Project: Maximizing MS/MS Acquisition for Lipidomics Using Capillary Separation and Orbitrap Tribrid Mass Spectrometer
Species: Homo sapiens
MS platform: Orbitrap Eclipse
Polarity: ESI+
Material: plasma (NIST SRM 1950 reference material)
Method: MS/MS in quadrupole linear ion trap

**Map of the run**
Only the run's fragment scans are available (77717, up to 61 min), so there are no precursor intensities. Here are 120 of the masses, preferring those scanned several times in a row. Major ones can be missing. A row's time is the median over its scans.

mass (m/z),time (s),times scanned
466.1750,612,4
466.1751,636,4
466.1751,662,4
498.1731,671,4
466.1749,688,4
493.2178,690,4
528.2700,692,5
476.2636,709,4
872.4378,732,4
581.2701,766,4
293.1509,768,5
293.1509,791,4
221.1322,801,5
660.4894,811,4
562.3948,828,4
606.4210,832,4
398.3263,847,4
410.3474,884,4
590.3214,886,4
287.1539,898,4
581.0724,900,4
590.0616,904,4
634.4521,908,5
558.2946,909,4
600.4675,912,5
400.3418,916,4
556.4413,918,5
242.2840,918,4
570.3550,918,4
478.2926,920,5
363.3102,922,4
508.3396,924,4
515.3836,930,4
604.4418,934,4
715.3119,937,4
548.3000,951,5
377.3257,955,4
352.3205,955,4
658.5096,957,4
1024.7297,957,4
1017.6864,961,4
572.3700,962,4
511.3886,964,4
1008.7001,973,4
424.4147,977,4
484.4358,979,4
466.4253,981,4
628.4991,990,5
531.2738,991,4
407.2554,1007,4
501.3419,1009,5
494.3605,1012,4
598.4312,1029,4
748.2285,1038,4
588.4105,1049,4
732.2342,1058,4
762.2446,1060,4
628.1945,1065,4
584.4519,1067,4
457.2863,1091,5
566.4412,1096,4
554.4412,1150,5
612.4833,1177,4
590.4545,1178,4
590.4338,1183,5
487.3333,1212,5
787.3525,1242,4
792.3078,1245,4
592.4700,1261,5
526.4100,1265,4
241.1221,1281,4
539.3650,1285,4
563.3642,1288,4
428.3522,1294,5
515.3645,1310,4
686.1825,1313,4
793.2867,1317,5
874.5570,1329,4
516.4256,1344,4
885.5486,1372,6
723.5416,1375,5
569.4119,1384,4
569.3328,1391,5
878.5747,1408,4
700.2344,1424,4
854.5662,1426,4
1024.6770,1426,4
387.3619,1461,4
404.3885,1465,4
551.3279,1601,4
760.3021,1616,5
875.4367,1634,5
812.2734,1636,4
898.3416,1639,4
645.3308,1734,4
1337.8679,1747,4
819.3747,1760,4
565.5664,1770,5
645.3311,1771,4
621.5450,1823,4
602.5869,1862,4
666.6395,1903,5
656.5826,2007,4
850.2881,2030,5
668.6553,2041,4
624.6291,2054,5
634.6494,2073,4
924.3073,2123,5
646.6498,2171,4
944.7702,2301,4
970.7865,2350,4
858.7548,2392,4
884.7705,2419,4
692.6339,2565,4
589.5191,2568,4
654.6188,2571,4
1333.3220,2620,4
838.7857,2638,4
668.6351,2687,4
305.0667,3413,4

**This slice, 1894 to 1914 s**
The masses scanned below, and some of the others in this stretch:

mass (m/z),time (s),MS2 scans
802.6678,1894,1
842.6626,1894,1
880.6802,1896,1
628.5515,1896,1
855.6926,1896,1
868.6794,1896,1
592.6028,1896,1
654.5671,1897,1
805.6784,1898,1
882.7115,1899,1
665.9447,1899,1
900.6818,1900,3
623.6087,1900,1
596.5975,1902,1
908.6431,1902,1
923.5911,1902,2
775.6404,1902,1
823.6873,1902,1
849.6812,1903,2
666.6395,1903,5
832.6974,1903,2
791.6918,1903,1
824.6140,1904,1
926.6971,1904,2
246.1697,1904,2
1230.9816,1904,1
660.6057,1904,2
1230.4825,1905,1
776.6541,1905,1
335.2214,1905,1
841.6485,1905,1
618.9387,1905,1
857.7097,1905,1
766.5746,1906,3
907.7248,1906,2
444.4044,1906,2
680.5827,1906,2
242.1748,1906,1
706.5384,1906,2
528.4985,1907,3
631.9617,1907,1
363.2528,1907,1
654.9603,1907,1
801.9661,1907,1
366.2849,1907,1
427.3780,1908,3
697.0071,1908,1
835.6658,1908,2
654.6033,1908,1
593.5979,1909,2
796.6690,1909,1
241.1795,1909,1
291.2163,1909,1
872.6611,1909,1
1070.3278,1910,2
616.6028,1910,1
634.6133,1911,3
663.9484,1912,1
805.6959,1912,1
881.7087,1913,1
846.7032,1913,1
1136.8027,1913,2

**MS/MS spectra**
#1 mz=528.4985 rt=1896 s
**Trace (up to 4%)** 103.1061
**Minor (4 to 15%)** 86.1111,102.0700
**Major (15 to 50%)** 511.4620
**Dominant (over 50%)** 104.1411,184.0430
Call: Tentative composition C32H66NO4+. A better scan would help confirm this. Some main peaks are unassigned, so the spectrum may be mixed.

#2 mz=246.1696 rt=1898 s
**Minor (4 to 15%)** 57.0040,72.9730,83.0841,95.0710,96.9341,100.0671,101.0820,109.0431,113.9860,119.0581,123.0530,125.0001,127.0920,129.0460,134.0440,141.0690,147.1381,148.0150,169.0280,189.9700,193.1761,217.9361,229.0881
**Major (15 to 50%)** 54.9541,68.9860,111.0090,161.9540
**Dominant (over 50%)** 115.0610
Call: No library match. Formula: undetermined.

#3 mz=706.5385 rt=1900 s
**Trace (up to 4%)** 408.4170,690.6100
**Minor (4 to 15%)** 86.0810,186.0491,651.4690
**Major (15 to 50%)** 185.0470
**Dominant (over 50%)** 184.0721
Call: phosphatidylcholine; PC 30:0; C38H76NO8P; [M+H]+.
Annotated peaks:
  185.0470 C11H7NO2+•
  184.0721 C5H15NO4P+

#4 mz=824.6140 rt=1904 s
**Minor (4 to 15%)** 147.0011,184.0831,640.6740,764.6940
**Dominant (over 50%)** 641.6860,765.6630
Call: Tentative composition C47H87NO8P+. A better scan would help confirm this.

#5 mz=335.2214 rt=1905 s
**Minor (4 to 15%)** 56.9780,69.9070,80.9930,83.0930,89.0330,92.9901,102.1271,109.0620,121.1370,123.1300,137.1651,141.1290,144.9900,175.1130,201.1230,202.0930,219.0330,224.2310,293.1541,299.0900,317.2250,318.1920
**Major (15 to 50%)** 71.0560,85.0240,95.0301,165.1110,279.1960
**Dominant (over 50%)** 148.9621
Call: Tentative composition C20H31O4+.

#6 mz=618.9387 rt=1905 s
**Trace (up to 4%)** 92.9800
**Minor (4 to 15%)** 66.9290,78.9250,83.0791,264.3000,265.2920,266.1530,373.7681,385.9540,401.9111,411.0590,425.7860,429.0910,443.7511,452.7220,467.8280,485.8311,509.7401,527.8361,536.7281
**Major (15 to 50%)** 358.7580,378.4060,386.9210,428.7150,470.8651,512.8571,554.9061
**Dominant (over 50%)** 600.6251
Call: Likely inorganic or metal-containing ion.

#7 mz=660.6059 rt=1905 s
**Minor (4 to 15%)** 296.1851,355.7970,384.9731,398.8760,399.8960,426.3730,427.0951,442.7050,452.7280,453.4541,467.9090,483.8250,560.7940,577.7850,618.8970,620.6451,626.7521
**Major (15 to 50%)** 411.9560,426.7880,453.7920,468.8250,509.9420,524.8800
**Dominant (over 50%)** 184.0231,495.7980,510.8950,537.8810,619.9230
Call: Likely inorganic or metal-containing ion.

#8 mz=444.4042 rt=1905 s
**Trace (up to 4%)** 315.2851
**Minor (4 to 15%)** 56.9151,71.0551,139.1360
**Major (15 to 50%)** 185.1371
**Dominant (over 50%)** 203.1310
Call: Ion formula C26H54NO4+; adduct and structure open. A better scan would help confirm this.

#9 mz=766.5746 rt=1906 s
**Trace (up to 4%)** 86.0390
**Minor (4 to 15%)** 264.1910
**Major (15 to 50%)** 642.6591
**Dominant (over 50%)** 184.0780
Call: Tentative composition C44H81NO7P+. Some main peaks are unassigned, so the spectrum may be mixed.

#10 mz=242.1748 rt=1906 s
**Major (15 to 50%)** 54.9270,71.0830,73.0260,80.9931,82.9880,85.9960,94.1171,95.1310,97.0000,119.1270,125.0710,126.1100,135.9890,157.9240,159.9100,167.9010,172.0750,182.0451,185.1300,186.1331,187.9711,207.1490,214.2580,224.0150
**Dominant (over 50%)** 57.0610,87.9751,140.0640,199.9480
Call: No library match. Formula: undetermined.

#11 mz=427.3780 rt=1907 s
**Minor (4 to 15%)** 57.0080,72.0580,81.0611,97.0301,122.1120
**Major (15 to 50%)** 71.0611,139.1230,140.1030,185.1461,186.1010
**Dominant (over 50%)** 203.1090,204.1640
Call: Tentative composition C26H51O4+. A better scan would help confirm this. Some main peaks are unassigned, so the spectrum may be mixed.

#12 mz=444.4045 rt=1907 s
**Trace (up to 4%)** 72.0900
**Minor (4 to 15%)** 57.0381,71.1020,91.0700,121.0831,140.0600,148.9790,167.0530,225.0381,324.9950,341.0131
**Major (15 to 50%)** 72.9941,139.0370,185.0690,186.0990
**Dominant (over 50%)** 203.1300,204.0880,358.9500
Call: Tentative composition C26H54NO4+. Some main peaks are unassigned, so the spectrum may be mixed.

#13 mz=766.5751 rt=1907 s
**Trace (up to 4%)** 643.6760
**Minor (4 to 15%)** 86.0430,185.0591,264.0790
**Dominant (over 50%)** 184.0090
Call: Tentative composition C44H81NO7P+.

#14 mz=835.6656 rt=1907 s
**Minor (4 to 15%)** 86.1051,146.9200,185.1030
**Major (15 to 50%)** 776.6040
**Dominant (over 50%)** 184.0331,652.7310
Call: Ion formula C47H93N2NaO6P+; adduct and structure open. A better scan would help confirm this.

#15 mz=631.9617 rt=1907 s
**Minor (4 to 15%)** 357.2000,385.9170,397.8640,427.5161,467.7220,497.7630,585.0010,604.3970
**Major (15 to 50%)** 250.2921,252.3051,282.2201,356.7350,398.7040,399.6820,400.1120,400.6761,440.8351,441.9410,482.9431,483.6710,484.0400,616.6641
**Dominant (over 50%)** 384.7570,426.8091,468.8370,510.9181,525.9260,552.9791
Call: Likely inorganic or metal-containing ion.

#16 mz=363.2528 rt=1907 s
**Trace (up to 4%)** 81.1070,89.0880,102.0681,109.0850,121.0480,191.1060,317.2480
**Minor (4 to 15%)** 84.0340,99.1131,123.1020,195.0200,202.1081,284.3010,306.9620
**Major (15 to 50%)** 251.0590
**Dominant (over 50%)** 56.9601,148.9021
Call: Tentative composition C22H35O4+. Some main peaks are unassigned, so the spectrum may be mixed.

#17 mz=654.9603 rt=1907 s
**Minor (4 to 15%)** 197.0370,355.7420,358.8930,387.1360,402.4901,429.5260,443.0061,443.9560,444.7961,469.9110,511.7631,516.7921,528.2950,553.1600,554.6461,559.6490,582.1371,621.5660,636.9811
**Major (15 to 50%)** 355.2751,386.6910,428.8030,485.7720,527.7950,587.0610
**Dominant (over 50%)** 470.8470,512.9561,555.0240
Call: Likely inorganic or metal-containing ion.

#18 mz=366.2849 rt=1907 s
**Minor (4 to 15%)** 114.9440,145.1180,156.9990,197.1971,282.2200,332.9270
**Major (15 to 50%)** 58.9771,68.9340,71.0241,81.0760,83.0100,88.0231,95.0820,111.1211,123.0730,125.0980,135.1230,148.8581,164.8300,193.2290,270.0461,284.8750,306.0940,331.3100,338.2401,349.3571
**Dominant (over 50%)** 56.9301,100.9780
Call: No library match. Formula: undetermined.

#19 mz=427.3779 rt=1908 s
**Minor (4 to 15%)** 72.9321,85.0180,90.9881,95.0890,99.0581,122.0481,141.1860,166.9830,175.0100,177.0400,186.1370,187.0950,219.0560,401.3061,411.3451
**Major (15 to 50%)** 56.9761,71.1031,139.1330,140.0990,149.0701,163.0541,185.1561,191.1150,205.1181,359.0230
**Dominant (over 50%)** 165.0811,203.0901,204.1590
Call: Ion formula C26H51O4+; adduct and structure open. A better scan would help confirm this. Some main peaks are unassigned, so the spectrum may be mixed.

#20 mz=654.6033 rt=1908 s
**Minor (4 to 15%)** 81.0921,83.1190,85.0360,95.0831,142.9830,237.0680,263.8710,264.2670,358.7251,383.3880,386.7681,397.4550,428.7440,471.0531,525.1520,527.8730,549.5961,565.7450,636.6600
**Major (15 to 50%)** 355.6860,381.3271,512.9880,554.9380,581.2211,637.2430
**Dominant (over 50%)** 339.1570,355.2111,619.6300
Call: Tentative composition C40H80NO5+.

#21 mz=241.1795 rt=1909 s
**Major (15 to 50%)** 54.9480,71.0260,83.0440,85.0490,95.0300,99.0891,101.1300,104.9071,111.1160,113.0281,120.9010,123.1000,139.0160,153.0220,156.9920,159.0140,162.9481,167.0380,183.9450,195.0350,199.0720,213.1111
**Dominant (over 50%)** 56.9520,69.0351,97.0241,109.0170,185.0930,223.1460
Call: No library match. Formula: undetermined.

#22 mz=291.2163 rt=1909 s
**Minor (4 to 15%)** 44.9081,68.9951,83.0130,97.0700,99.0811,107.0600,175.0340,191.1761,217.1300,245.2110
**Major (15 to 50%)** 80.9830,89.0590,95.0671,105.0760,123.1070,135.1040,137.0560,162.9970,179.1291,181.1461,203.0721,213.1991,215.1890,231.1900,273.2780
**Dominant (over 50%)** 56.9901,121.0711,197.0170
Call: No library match. Formula: undetermined. Losses from the precursor: CH2O2 to 245.2110.

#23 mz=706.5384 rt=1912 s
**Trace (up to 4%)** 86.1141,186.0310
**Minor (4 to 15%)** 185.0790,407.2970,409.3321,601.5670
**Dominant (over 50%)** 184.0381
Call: Tentatively the lipid PC 30:0 (C38H76NO8P, [M+H]+). A better scan would help confirm this.
Annotated peaks:
  184.0381 C11H6NO2+

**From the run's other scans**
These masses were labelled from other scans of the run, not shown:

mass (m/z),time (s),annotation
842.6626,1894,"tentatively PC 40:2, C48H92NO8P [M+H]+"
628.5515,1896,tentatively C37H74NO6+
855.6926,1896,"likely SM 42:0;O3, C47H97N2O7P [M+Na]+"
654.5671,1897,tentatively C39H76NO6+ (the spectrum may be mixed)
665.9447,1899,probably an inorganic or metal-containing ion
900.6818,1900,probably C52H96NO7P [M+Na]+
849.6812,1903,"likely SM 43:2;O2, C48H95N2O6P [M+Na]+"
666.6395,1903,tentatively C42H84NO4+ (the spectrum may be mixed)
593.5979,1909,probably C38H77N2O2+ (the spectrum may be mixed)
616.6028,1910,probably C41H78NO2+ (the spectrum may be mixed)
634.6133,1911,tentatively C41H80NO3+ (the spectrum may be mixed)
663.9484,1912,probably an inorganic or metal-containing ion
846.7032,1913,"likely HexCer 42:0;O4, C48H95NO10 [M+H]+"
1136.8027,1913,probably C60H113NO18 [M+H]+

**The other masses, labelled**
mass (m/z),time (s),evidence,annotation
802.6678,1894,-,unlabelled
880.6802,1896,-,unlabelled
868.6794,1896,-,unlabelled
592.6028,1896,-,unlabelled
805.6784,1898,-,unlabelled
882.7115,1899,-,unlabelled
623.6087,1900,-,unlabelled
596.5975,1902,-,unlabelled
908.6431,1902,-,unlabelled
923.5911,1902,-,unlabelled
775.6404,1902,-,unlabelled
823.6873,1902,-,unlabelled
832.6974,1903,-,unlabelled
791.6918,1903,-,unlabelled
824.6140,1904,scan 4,tentatively C47H87NO8P+
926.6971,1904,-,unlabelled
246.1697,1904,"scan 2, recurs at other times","unlabelled (perhaps background, or a peak's tail)"
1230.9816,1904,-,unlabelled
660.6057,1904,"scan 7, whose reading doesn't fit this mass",unlabelled
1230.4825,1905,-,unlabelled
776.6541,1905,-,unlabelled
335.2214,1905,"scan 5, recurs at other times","tentatively C20H31O4+ (perhaps background, or a peak's tail)"
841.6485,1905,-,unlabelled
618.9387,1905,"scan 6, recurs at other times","probably an inorganic or metal-containing ion (perhaps background, or a peak's tail)"
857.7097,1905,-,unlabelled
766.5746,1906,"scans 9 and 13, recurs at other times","tentatively C44H81NO7P+ (the spectrum may be mixed) (perhaps background, or a peak's tail)"
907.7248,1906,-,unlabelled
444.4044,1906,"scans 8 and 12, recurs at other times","probably C26H54NO4+ (perhaps background, or a peak's tail)"
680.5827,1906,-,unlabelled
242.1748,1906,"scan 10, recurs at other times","unlabelled (perhaps background, or a peak's tail)"
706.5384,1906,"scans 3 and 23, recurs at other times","PC 30:0, C38H76NO8P [M+H]+ (perhaps background, or a peak's tail)"
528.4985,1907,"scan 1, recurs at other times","tentatively C32H66NO4+ (the spectrum may be mixed) (perhaps background, or a peak's tail)"
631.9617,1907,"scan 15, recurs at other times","probably an inorganic or metal-containing ion (perhaps background, or a peak's tail)"
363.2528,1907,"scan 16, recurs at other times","tentatively C22H35O4+ (the spectrum may be mixed) (perhaps background, or a peak's tail)"
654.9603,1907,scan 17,probably an inorganic or metal-containing ion
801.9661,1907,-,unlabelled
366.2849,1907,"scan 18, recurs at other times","unlabelled (perhaps background, or a peak's tail)"
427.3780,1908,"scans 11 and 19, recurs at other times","tentatively C26H51O4+ (the spectrum may be mixed) (perhaps background, or a peak's tail)"
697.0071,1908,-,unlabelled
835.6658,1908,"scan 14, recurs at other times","probably C47H93N2NaO6P+ (perhaps background, or a peak's tail)"
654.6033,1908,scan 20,tentatively C40H80NO5+
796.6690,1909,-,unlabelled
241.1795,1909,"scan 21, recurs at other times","unlabelled (perhaps background, or a peak's tail)"
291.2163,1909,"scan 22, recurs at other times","unlabelled (perhaps background, or a peak's tail)"
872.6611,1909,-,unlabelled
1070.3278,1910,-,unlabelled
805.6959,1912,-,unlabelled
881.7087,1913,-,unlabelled